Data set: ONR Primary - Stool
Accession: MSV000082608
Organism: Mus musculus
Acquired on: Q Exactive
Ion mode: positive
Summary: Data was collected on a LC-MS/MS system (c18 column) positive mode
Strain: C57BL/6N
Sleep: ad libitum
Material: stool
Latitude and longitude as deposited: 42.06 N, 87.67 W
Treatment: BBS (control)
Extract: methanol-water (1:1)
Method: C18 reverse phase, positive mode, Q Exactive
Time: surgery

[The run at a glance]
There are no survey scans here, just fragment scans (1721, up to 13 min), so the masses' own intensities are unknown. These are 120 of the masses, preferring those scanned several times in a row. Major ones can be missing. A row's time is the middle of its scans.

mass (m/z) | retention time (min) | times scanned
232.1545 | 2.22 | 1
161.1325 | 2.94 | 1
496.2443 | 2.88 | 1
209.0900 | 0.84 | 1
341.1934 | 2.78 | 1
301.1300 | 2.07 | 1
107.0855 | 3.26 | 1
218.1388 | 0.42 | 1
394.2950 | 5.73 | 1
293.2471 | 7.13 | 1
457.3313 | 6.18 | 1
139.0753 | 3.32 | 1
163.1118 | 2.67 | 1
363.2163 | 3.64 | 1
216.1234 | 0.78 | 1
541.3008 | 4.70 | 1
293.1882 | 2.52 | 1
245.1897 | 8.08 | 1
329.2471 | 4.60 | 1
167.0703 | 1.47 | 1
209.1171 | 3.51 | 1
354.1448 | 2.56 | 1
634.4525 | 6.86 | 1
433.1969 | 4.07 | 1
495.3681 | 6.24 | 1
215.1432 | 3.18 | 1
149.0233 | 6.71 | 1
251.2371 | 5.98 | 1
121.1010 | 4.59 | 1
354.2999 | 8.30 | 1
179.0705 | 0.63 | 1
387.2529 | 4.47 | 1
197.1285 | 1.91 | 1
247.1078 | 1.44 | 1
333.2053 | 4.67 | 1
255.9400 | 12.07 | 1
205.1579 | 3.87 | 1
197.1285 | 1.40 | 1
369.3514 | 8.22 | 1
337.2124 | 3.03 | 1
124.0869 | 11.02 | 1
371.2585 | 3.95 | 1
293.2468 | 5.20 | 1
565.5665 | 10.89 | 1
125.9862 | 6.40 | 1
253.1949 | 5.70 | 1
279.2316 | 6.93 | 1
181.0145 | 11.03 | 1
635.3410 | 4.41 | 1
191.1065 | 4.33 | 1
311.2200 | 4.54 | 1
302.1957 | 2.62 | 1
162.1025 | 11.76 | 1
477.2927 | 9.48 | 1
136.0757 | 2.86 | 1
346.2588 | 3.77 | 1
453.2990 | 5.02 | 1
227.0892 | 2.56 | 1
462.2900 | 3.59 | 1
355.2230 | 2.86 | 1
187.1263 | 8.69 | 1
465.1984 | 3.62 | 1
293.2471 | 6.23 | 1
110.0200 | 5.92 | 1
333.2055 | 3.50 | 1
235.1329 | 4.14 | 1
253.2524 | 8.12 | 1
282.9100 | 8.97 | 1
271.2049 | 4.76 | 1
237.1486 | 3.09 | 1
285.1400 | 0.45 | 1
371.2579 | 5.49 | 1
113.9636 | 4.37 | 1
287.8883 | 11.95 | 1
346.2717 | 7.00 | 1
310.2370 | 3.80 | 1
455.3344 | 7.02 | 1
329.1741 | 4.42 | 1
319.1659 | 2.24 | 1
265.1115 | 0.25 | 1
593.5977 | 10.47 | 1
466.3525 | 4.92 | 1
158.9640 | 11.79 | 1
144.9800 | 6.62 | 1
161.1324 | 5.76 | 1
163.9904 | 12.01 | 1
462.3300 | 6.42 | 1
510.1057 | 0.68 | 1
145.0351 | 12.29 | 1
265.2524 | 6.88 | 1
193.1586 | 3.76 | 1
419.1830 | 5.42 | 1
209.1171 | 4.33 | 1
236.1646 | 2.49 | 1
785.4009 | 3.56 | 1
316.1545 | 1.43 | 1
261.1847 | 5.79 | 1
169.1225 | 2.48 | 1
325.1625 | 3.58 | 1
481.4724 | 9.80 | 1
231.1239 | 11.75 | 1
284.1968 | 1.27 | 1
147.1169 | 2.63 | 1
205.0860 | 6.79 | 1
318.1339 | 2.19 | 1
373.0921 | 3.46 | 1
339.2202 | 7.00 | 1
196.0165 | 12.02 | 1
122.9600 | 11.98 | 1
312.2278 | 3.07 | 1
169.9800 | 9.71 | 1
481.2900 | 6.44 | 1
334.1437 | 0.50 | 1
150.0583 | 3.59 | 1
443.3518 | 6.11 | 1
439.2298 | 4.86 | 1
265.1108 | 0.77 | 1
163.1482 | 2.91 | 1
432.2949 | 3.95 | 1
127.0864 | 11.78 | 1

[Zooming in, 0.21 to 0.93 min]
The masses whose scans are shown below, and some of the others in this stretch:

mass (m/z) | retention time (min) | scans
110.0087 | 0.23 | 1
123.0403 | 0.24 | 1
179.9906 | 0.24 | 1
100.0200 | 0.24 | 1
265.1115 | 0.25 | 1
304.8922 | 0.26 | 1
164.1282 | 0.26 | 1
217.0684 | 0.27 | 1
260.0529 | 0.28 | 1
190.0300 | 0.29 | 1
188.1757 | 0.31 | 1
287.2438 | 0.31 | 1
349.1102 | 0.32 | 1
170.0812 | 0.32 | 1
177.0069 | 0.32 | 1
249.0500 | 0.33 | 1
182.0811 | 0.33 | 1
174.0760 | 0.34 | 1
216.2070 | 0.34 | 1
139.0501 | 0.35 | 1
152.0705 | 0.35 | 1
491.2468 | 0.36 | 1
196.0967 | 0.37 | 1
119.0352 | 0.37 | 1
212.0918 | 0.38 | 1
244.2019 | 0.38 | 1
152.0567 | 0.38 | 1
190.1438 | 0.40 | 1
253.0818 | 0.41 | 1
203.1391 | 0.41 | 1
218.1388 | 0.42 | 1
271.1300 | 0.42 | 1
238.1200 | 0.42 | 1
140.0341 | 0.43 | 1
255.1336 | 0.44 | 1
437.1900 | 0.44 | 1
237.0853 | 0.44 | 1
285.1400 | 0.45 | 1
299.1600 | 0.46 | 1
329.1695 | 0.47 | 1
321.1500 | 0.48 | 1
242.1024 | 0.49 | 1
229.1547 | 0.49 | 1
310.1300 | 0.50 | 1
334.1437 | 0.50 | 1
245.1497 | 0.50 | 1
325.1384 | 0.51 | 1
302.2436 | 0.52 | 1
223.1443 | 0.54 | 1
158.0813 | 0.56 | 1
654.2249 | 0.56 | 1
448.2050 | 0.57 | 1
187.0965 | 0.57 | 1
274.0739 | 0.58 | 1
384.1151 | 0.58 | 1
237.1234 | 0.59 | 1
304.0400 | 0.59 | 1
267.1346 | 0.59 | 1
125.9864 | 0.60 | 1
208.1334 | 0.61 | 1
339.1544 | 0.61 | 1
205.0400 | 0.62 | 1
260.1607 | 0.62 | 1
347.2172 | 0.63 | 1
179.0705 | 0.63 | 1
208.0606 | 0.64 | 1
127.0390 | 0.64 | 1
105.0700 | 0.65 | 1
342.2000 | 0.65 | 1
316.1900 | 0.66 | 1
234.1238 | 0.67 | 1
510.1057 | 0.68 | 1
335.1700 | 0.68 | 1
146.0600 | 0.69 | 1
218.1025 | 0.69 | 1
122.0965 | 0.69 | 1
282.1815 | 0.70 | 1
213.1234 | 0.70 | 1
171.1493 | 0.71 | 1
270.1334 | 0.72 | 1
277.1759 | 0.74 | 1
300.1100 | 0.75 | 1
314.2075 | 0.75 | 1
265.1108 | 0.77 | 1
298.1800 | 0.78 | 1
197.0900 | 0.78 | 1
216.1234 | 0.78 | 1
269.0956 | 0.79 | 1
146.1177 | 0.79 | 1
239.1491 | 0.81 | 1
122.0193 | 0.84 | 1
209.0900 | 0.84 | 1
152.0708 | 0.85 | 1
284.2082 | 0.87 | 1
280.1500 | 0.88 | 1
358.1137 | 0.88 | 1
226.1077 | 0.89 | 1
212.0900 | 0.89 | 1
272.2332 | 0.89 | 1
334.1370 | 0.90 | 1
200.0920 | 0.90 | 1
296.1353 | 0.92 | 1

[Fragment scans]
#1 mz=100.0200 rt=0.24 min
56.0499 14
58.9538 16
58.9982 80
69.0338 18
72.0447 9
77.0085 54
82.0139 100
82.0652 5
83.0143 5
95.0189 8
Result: Unknown.

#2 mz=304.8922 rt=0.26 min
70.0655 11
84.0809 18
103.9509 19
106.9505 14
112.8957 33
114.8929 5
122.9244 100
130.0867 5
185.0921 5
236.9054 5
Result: By mass alone: 84.0809 C5H10N+, 70.0655 C4H8N+. Often a marker: 84.0809 (lysine or pipecolate immonium); isomers are possible.

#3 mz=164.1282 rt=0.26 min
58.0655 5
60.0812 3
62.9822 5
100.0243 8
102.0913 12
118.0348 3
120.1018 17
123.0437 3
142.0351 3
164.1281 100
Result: Ion C7H18NO3+, likely [M]+ of C7H18NO3; structure open. A better scan would help confirm this. (p = 0.72).
Peak formulas, by exact mass: 58.0655 = C3H8N+; 60.0812 = C3H10N+; 102.0913 = C5H12NO+; 120.1018 = C5H14NO2+; 164.1281 = C7H18NO3+ (precursor)
Ranked candidates for C7H18NO3 [M]+: tris(2-hydroxyethyl)-methylazanium, C[N+](CCO)(CCO)CCO (0.35); 1-hydroxyethyl-bis(2-hydroxyethyl)-methylazanium, CC(O)[N+](C)(CCO)CCO (0.03); something else (0.62)

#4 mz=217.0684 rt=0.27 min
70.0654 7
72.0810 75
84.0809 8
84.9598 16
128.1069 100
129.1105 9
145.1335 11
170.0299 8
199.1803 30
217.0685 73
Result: Best ion formula, uncertain: C7H14NaO6+. The call may need more than this one scan. Much of the strong signal is not assigned to this ion.

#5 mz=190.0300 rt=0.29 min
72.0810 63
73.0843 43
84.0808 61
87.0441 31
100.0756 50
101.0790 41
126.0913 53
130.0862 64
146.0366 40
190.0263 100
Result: By mass alone: 87.0441 C4H7O2+.

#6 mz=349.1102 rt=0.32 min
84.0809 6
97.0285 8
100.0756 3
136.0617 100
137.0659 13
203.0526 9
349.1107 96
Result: By mass alone: 136.0617 C5H6N5+, 97.0285 C5H5O2+, 84.0809 C5H10N+. Often a marker: 136.0617 (protonated adenine); isomers are possible. Ranked ion formulas (unconfirmed): C10H17N6O8+, score 0.16.

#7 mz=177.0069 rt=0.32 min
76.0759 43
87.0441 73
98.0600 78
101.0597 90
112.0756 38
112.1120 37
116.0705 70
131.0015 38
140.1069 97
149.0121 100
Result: Probably not a sample metabolite as such: calcium adduct ion, CaC4H9O5+. A better scan would help confirm this. (p = 0.81)

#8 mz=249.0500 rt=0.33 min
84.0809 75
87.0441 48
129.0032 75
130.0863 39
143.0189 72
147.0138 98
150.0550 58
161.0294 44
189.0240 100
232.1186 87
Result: By mass alone: 87.0441 C4H7O2+.

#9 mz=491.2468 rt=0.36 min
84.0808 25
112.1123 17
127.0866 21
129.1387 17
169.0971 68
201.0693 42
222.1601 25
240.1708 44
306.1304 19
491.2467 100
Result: By mass alone: 169.0971 C8H13N2O2+, 129.1387 C7H17N2+, 127.0866 C6H11N2O+, 112.1123 C7H14N+, 84.0808 C5H10N+. Often a marker: 84.0808 (lysine or pipecolate immonium); isomers are possible. Ranked ion formulas (unconfirmed): C28H35N4O2S+, score 0.11.

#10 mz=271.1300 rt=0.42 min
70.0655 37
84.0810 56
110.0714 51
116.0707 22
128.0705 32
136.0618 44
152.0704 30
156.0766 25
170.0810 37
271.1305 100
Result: By mass alone: 170.0810 C8H12NO3+, 152.0704 C8H10NO2+, 136.0618 C5H6N5+, 128.0705 C6H10NO2+, 116.0707 C5H10NO2+, 110.0714 C5H8N3+, 84.0810 C5H10N+, 70.0655 C4H8N+. Often a marker: 136.0618 (protonated adenine), 110.0714 (histidine immonium), 84.0810 (lysine or pipecolate immonium); isomers are possible. Ranked ion formulas (unconfirmed): C13H15N6O+, score 0.13.

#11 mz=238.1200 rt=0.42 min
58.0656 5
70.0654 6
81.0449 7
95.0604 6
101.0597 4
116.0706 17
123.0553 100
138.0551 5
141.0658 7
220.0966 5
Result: By mass alone: 141.0658 C6H9N2O2+, 138.0551 C7H8NO2+, 123.0553 C6H7N2O+, 116.0706 C5H10NO2+, 95.0604 C5H7N2+, 81.0449 C4H5N2+, 70.0654 C4H8N+.

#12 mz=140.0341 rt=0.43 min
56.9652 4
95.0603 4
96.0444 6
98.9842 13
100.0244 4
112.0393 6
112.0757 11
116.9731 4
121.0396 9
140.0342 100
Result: Ion C6H6NO3+, likely [M+H]+ of C6H5NO3; structure open.

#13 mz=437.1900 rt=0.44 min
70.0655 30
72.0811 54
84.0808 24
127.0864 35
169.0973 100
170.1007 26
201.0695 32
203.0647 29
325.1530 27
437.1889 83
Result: By mass alone: 169.0973 C8H13N2O2+, 127.0864 C6H11N2O+, 84.0808 C5H10N+, 72.0811 C4H10N+, 70.0655 C4H8N+. Often a marker: 84.0808 (lysine or pipecolate immonium), 70.0655 (proline immonium); isomers are possible.

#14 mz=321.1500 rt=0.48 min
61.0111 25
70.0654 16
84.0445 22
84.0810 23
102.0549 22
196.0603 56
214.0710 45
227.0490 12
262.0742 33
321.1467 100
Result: By mass alone: 102.0549 C4H8NO2+, 84.0810 C5H10N+, 84.0445 C4H6NO+, 70.0654 C4H8N+. Often a marker: 84.0810 (lysine or pipecolate immonium), 84.0445 (glutamate or glutamine fragment), 70.0654 (proline immonium); isomers are possible.

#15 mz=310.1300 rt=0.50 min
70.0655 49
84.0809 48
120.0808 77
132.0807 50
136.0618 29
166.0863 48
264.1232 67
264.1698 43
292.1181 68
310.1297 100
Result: By mass alone: 136.0618 C5H6N5+, 132.0807 C9H10N+, 120.0808 C8H10N+, 84.0809 C5H10N+, 70.0655 C4H8N+. Often a marker: 136.0618 (protonated adenine), 120.0808 (phenylalanine immonium), 84.0809 (lysine or pipecolate immonium); isomers are possible.

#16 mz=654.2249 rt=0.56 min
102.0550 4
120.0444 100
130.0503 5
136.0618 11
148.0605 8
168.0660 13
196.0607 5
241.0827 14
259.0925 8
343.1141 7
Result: Ion C27H36N5O14+, likely [M+H]+ of C27H35N5O14; structure open. (p = 0.93). Likely class: Carboxylic acids and derivatives.
Peak formulas, by exact mass: 120.0444 = C7H6NO+; 130.0503 = C5H8NO3+; 136.0618 = C5H6N5+; 148.0605 = C5H10NO4+; 168.0660 = C8H10NO3+; 196.0607 = C9H10NO4+; 241.0827 = C10H13N2O5+; 259.0925 = C10H15N2O6+; 343.1141 = C14H19N2O8+
Ranked candidates for C27H35N5O14 [M+H]+: Nc1ccc(C(=O)NC(CCC(=O)NC(CCC(=O)NC(CCC(=O)NC(CCC(=O)O)C(=O)O)C(=O)O)C(=O)O)C(=O)O)cc1 (in silico) (0.22); something else (0.78)

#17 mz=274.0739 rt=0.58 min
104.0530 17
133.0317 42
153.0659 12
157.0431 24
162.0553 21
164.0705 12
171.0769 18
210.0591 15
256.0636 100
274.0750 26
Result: Ion C11H16NO5S+, likely [M+H]+ of C11H15NO5S; structure open. (p = 0.94). Likely class: Carboxylic acids and derivatives.
Peak formulas, by exact mass: 104.0530 = C4H10NS+; 133.0317 = C5H9O2S+; 162.0553 = C9H8NO2+; 164.0705 = C9H10NO2+; 210.0591 = C10H12NO2S+; 256.0636 = C11H14NO4S+; 274.0750 = C11H16NO5S+ (precursor)
Ranked candidates for C11H15NO5S [M+H]+: CSCCC(NC(=O)c1ccc(CO)o1)C(=O)O (in silico) (0.16); something else (0.84)

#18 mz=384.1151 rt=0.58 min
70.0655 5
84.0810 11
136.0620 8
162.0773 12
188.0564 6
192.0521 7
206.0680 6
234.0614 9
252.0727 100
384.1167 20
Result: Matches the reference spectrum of S-N6-succinyladenosine. Formula C14H17N5O8, ion [M+H]+, structure O=C(O)CC(Nc1ncnc2c1ncn2C1OC(CO)C(O)C1O)C(=O)O.
Peak formulas, by exact mass: 136.0620 = C5H6N5+ protonated adenine; 162.0773 = C7H8N5+; 188.0564 = C8H6N5O+; 192.0521 = C7H6N5O2+; 206.0680 = C8H8N5O2+; 252.0727 = C9H10N5O4+; 384.1167 = C14H18N5O8+ (precursor)

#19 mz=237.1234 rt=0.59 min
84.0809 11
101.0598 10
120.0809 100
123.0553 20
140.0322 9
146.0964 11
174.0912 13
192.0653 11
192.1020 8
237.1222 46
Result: Ion C12H17N2O3+, likely [M+H]+ of C12H16N2O3; structure open. (p = 0.82).
Peak formulas, by exact mass: 84.0809 = C5H10N+; 101.0598 = C5H9O2+; 120.0809 = C8H10N+; 123.0553 = C6H7N2O+; 146.0964 = C10H12N+; 174.0912 = C11H12NO+; 192.0653 = C10H10NO3+; 192.1020 = C11H14NO2+; 237.1222 = C12H17N2O3+ (precursor)

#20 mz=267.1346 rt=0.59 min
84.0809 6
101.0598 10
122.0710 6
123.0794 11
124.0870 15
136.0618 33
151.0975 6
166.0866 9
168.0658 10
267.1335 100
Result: Best ion formula, uncertain: C13H19N2O4+. A better scan would help confirm this.

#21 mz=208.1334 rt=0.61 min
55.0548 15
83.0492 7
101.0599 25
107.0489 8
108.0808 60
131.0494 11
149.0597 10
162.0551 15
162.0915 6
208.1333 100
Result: The ion is C12H18NO2+. (p = 1.00).
Peak formulas, by exact mass: 55.0548 = C4H7+; 83.0492 = C5H7O+; 101.0599 = C5H9O2+; 107.0489 = C7H7O+; 108.0808 = C7H10N+; 131.0494 = C9H7O+; 149.0597 = C9H9O2+; 162.0915 = C10H12NO+; 208.1333 = C12H18NO2+ (precursor)

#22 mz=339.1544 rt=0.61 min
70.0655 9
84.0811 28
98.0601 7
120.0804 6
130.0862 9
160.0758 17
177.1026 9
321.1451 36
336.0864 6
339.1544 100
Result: Ion C16H23N2O6+, likely [M+H]+ of C16H22N2O6; structure open. (p = 0.78).
Peak formulas, by exact mass: 70.0655 = C4H8N+; 84.0811 = C5H10N+; 98.0601 = C5H8NO+; 120.0804 = C8H10N+; 130.0862 = C6H12NO2+; 160.0758 = C10H10NO+; 177.1026 = C10H13N2O+; 321.1451 = C16H21N2O5+; 339.1544 = C16H23N2O6+ (precursor)

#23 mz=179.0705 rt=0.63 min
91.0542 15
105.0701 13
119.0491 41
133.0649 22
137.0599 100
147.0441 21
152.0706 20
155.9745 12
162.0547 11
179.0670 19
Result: The ion is C10H11O3+. (p = 1.00).
Peak formulas, by exact mass: 91.0542 = C7H7+; 105.0701 = C8H9+; 119.0491 = C8H7O+; 133.0649 = C9H9O+; 137.0599 = C8H9O2+; 147.0441 = C9H7O2+

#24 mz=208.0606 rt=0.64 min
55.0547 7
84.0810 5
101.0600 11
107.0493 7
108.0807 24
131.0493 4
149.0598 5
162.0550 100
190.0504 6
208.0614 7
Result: Ion C10H10NO4+, likely [M+H]+ of C10H9NO4; structure open. (p = 0.92).
Peak formulas, by exact mass: 55.0547 = C4H7+; 107.0493 = C7H7O+; 108.0807 = C7H10N+; 131.0493 = C9H7O+; 149.0598 = C9H9O2+; 162.0550 = C9H8NO2+; 190.0504 = C10H8NO3+; 208.0614 = C10H10NO4+ (precursor)

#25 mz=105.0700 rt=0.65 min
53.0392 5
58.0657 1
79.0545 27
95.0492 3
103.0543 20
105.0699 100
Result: The ion is C8H9+. May be an in-source fragment. (p = 1.00).
Peak formulas, by exact mass: 53.0392 = C4H5+; 79.0545 = C6H7+; 105.0699 = C8H9+ (precursor)

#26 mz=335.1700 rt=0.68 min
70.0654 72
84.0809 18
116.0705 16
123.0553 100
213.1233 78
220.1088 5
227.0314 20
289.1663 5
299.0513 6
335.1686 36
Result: Ion C16H23N4O4+, likely [M+H]+ of C16H22N4O4; structure open. (p = 0.96). Likely class: Carboxylic acids and derivatives.
Peak formulas, by exact mass: 70.0654 = C4H8N+; 84.0809 = C5H10N+; 116.0705 = C5H10NO2+; 123.0553 = C6H7N2O+; 213.1233 = C10H17N2O3+; 220.1088 = C11H14N3O2+; 289.1663 = C15H21N4O2+; 335.1686 = C16H23N4O4+ (precursor)
Ranked candidates for C16H22N4O4 [M+H]+: O=C(O)C1CCCN1C(=O)C1CCCN1C(=O)CCc1cnc[nH]1 (in silico) (0.22); something else (0.78)

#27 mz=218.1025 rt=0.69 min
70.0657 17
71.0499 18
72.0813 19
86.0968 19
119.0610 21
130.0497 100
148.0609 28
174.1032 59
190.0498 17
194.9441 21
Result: Ion C9H16NO5+, likely [M+H]+ of C9H15NO5; structure open. (p = 0.98). Likely class: Carboxylic acids and derivatives.
Peak formulas, by exact mass: 70.0657 = C4H8N+; 71.0499 = C4H7O+; 72.0813 = C4H10N+; 86.0968 = C5H12N+; 130.0497 = C5H8NO3+; 148.0609 = C5H10NO4+
Ranked candidates for C9H15NO5 [M+H]+: 2-(butanoylamino)pentanedioic acid, CCCC(=O)NC(CCC(=O)O)C(=O)O (0.29); something else (0.71)

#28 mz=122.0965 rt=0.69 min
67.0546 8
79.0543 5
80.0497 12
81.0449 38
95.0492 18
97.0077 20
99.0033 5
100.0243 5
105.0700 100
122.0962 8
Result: The ion is C8H12N+. (p = 1.00). Likely class: Benzene and substituted derivatives.
Peak formulas, by exact mass: 67.0546 = C5H7+; 79.0543 = C6H7+; 80.0497 = C5H6N+; 105.0700 = C8H9+; 122.0962 = C8H12N+ (precursor)
Ranked candidates for C8H11N [M+H]+: 2,6-Xylidine, Cc1cccc(C)c1N (0.12); something else (0.88)

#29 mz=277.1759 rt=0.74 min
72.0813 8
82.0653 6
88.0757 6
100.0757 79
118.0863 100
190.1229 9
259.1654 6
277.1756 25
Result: Ion C12H25N2O5+, likely [M+H]+ of C12H24N2O5; structure open. (p = 1.00). Likely class: Carboxylic acids and derivatives.
Peak formulas, by exact mass: 72.0813 = C4H10N+; 82.0653 = C5H8N+; 88.0757 = C4H10NO+; 100.0757 = C5H10NO+; 118.0863 = C5H12NO2+; 259.1654 = C12H23N2O4+; 277.1756 = C12H25N2O5+ (precursor)

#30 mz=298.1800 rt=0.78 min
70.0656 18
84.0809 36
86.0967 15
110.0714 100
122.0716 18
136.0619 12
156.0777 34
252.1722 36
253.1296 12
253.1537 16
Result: By mass alone: 136.0619 C5H6N5+, 122.0716 C6H8N3+, 110.0714 C5H8N3+, 86.0967 C5H12N+, 84.0809 C5H10N+, 70.0656 C4H8N+. Often a marker: 110.0714 (histidine immonium), 86.0967 (leucine or isoleucine immonium), 84.0809 (lysine or pipecolate immonium); isomers are possible.

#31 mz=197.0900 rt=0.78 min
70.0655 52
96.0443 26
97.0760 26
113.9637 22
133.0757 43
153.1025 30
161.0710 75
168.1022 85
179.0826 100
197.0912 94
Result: Ion C9H13N2O3+, likely [M+H]+ of C9H12N2O3; structure open. (p = 0.83).
Peak formulas, by exact mass: 70.0655 = C4H8N+; 96.0443 = C5H6NO+; 97.0760 = C5H9N2+; 133.0757 = C8H9N2+; 153.1025 = C8H13N2O+; 161.0710 = C9H9N2O+; 197.0912 = C9H13N2O3+ (precursor)

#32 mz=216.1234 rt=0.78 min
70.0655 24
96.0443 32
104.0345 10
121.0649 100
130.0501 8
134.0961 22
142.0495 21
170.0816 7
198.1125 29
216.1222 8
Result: Ion C10H18NO4+, likely [M+H]+ of C10H17NO4; structure open. (p = 0.81).
Peak formulas, by exact mass: 70.0655 = C4H8N+; 96.0443 = C5H6NO+; 104.0345 = C3H6NO3+; 121.0649 = C8H9O+; 130.0501 = C5H8NO3+; 134.0961 = C9H12N+; 142.0495 = C6H8NO3+; 170.0816 = C8H12NO3+; 198.1125 = C10H16NO3+; 216.1222 = C10H18NO4+ (precursor)

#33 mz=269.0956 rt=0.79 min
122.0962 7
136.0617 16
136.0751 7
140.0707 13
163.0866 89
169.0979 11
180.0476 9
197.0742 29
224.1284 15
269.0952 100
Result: Best ion formula, uncertain: C12H17N2O3S+. A better scan would help confirm this. (p = 0.69).
Peak formulas, by exact mass: 122.0962 = C8H12N+; 136.0751 = C8H10NO+; 140.0707 = C7H10NO2+; 163.0866 = C9H11N2O+; 169.0979 = C8H13N2O2+; 180.0476 = C9H10NOS+; 197.0742 = C9H13N2OS+; 269.0952 = C12H17N2O3S+ (precursor)

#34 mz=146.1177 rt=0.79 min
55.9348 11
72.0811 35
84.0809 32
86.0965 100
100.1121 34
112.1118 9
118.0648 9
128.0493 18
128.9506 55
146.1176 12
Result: The ion is C7H16NO2+. (p = 1.00).
Peak formulas, by exact mass: 72.0811 = C4H10N+; 84.0809 = C5H10N+; 86.0965 = C5H12N+; 100.1121 = C6H14N+; 146.1176 = C7H16NO2+ (precursor)

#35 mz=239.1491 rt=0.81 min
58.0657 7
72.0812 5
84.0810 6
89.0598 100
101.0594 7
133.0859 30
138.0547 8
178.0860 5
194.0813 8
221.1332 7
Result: [M+H]+ of C10H22O6; probably pentaethylene glycol, OCCOCCOCCOCCOCCO or a near isomer. (p = 0.70).
Peak formulas, by exact mass: 89.0598 = C4H9O2+; 101.0594 = C5H9O2+; 133.0859 = C6H13O3+
Ranked candidates for C10H22O6 [M+H]+: pentaethylene glycol, OCCOCCOCCOCCOCCO (0.44); something else (0.56)

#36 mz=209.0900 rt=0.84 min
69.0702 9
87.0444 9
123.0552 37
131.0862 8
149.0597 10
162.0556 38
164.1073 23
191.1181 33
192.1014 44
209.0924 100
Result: By mass alone: 123.0552 C6H7N2O+, 87.0444 C4H7O2+, 69.0702 C5H9+.

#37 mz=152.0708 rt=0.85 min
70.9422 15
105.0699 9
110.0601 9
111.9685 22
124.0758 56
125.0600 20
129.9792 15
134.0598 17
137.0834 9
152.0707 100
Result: The ion is C8H10NO2+. (p = 1.00).
Peak formulas, by exact mass: 110.0601 = C6H8NO+; 124.0758 = C7H10NO+; 125.0600 = C7H9O2+; 134.0598 = C8H8NO+; 152.0707 = C8H10NO2+ (precursor)

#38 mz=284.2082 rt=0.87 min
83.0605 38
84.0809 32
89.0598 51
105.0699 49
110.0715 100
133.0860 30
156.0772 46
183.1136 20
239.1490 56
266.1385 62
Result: By mass alone: 110.0715 C5H8N3+, 105.0699 C8H9+, 84.0809 C5H10N+, 83.0605 C4H7N2+. Often a marker: 110.0715 (histidine immonium), 84.0809 (lysine or pipecolate immonium); isomers are possible.

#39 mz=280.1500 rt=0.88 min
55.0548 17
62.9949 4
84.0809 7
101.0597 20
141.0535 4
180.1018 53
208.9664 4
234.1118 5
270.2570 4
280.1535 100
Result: By mass alone: 101.0597 C5H9O2+, 84.0809 C5H10N+, 55.0548 C4H7+.

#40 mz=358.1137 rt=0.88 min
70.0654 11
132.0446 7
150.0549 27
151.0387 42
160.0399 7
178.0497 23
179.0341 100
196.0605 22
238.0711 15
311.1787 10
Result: The ion is C15H20NO9+. (p = 1.00). Likely class: Carboxylic acids and derivatives.
Peak formulas, by exact mass: 70.0654 = C4H8N+; 132.0446 = C8H6NO+; 150.0549 = C8H8NO2+; 151.0387 = C8H7O3+; 160.0399 = C9H6NO2+; 178.0497 = C9H8NO3+; 179.0341 = C9H7O4+; 196.0605 = C9H10NO4+; 238.0711 = C11H12NO5+

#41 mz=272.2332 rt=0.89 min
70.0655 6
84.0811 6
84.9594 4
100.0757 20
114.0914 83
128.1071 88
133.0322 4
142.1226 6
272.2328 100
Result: The ion is C14H30N3O2+. (p = 0.98).
Peak formulas, by exact mass: 70.0655 = C4H8N+; 84.0811 = C5H10N+; 100.0757 = C5H10NO+; 114.0914 = C6H12NO+; 128.1071 = C7H14NO+; 142.1226 = C8H16NO+; 272.2328 = C14H30N3O2+ (precursor)

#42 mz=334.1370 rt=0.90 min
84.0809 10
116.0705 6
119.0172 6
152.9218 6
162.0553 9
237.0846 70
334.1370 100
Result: Best ion formula, uncertain: C14H21N3NaO5+. (p = 0.86).
Peak formulas, by exact mass: 84.0809 = C5H10N+; 116.0705 = C5H10NO2+; 162.0553 = C9H8NO2+; 237.0846 = C9H14N2NaO4+; 334.1370 = C14H21N3NaO5+ (precursor)
Ranked candidates for C14H21N3O5 [M+Na]+: CC(=O)N1CCCC1C(=O)NCC(=O)N1CCCC1C(=O)O (0.17); CC(NC(=O)C1CCCN1C(=O)C1CCCN1C=O)C(=O)O (in silico) (0.03); something else (0.80)

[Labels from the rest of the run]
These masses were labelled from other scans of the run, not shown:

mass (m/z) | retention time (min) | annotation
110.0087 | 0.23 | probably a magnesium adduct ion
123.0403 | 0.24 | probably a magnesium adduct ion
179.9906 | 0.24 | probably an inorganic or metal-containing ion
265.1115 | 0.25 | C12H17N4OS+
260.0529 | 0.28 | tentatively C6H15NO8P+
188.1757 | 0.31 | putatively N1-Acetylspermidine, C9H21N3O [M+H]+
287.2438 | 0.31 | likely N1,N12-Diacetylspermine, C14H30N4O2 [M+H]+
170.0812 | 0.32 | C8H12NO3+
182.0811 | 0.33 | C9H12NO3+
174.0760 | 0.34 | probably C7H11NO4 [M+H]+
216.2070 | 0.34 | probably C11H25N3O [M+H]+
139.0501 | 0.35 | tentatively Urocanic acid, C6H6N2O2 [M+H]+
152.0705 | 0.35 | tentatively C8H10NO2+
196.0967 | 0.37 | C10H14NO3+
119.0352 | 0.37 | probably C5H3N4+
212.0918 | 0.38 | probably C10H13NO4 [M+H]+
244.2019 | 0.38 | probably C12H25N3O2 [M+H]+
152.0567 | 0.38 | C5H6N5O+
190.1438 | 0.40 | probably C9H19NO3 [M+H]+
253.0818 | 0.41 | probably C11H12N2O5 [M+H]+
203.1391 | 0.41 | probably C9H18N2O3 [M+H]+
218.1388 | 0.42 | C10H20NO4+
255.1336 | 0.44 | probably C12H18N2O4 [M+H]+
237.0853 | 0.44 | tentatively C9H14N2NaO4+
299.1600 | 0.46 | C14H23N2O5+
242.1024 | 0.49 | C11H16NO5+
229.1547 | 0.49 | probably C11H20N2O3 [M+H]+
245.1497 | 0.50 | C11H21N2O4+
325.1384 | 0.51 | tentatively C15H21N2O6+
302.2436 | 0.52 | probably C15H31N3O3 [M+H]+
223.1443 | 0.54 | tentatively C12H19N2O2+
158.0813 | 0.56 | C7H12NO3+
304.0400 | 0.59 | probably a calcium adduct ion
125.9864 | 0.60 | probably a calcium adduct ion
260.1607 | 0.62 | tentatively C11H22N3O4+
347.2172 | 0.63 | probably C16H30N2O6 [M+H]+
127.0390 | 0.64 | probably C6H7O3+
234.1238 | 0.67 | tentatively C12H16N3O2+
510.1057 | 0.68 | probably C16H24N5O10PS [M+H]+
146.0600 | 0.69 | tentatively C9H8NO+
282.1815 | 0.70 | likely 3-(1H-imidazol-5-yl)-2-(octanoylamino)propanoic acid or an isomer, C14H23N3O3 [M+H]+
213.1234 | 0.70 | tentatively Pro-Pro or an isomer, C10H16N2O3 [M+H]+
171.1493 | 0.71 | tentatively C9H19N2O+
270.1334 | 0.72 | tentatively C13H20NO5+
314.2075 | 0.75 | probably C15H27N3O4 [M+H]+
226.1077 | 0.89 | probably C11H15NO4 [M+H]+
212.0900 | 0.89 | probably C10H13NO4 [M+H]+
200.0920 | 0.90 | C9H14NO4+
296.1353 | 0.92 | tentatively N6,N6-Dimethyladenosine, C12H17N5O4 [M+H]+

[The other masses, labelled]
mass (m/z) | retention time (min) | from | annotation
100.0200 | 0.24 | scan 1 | unknown
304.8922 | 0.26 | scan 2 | unknown
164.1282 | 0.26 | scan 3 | probably C7H18NO3 [M]+
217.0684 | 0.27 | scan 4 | tentatively C7H14NaO6+ (the spectrum may be mixed)
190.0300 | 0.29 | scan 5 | unknown
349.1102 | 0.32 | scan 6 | unknown
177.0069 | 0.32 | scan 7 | probably a calcium adduct ion
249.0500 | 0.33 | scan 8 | unknown
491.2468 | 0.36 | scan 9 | unknown
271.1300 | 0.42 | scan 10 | unknown
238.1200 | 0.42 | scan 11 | unknown
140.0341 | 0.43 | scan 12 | probably C6H5NO3 [M+H]+
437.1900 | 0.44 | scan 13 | unknown
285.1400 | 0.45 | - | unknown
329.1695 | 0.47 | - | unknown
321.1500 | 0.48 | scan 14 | unknown
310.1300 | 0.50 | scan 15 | unknown
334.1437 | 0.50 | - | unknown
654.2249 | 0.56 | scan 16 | probably C27H35N5O14 [M+H]+
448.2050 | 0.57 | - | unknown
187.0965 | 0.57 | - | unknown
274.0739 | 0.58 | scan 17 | probably C11H15NO5S [M+H]+
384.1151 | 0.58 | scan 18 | putatively S-N6-succinyladenosine, C14H17N5O8 [M+H]+
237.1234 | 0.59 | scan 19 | probably C12H16N2O3 [M+H]+
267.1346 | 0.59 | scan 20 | tentatively C13H19N2O4+
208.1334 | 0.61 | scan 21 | C12H18NO2+
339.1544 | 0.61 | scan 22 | probably C16H22N2O6 [M+H]+
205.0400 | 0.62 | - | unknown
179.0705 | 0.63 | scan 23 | C10H11O3+
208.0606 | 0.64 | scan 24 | probably C10H9NO4 [M+H]+
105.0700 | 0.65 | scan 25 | C8H9+
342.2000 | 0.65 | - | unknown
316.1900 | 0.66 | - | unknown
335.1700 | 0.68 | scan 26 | probably C16H22N4O4 [M+H]+
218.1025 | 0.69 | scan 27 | probably C9H15NO5 [M+H]+
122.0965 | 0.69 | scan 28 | C8H12N+
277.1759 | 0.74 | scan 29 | probably C12H24N2O5 [M+H]+
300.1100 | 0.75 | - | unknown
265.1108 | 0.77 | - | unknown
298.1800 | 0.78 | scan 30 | unknown
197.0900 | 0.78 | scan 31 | probably C9H12N2O3 [M+H]+
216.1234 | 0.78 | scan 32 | probably C10H17NO4 [M+H]+
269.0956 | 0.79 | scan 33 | tentatively C12H17N2O3S+
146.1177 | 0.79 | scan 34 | C7H16NO2+
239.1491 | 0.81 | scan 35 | likely pentaethylene glycol or an isomer, C10H22O6 [M+H]+, usually a lab contaminant
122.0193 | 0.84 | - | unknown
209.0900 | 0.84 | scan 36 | unknown
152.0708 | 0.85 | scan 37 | C8H10NO2+
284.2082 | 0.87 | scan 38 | unknown
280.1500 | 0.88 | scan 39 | unknown
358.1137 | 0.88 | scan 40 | C15H20NO9+
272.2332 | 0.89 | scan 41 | C14H30N3O2+
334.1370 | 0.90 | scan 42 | tentatively C14H21N3NaO5+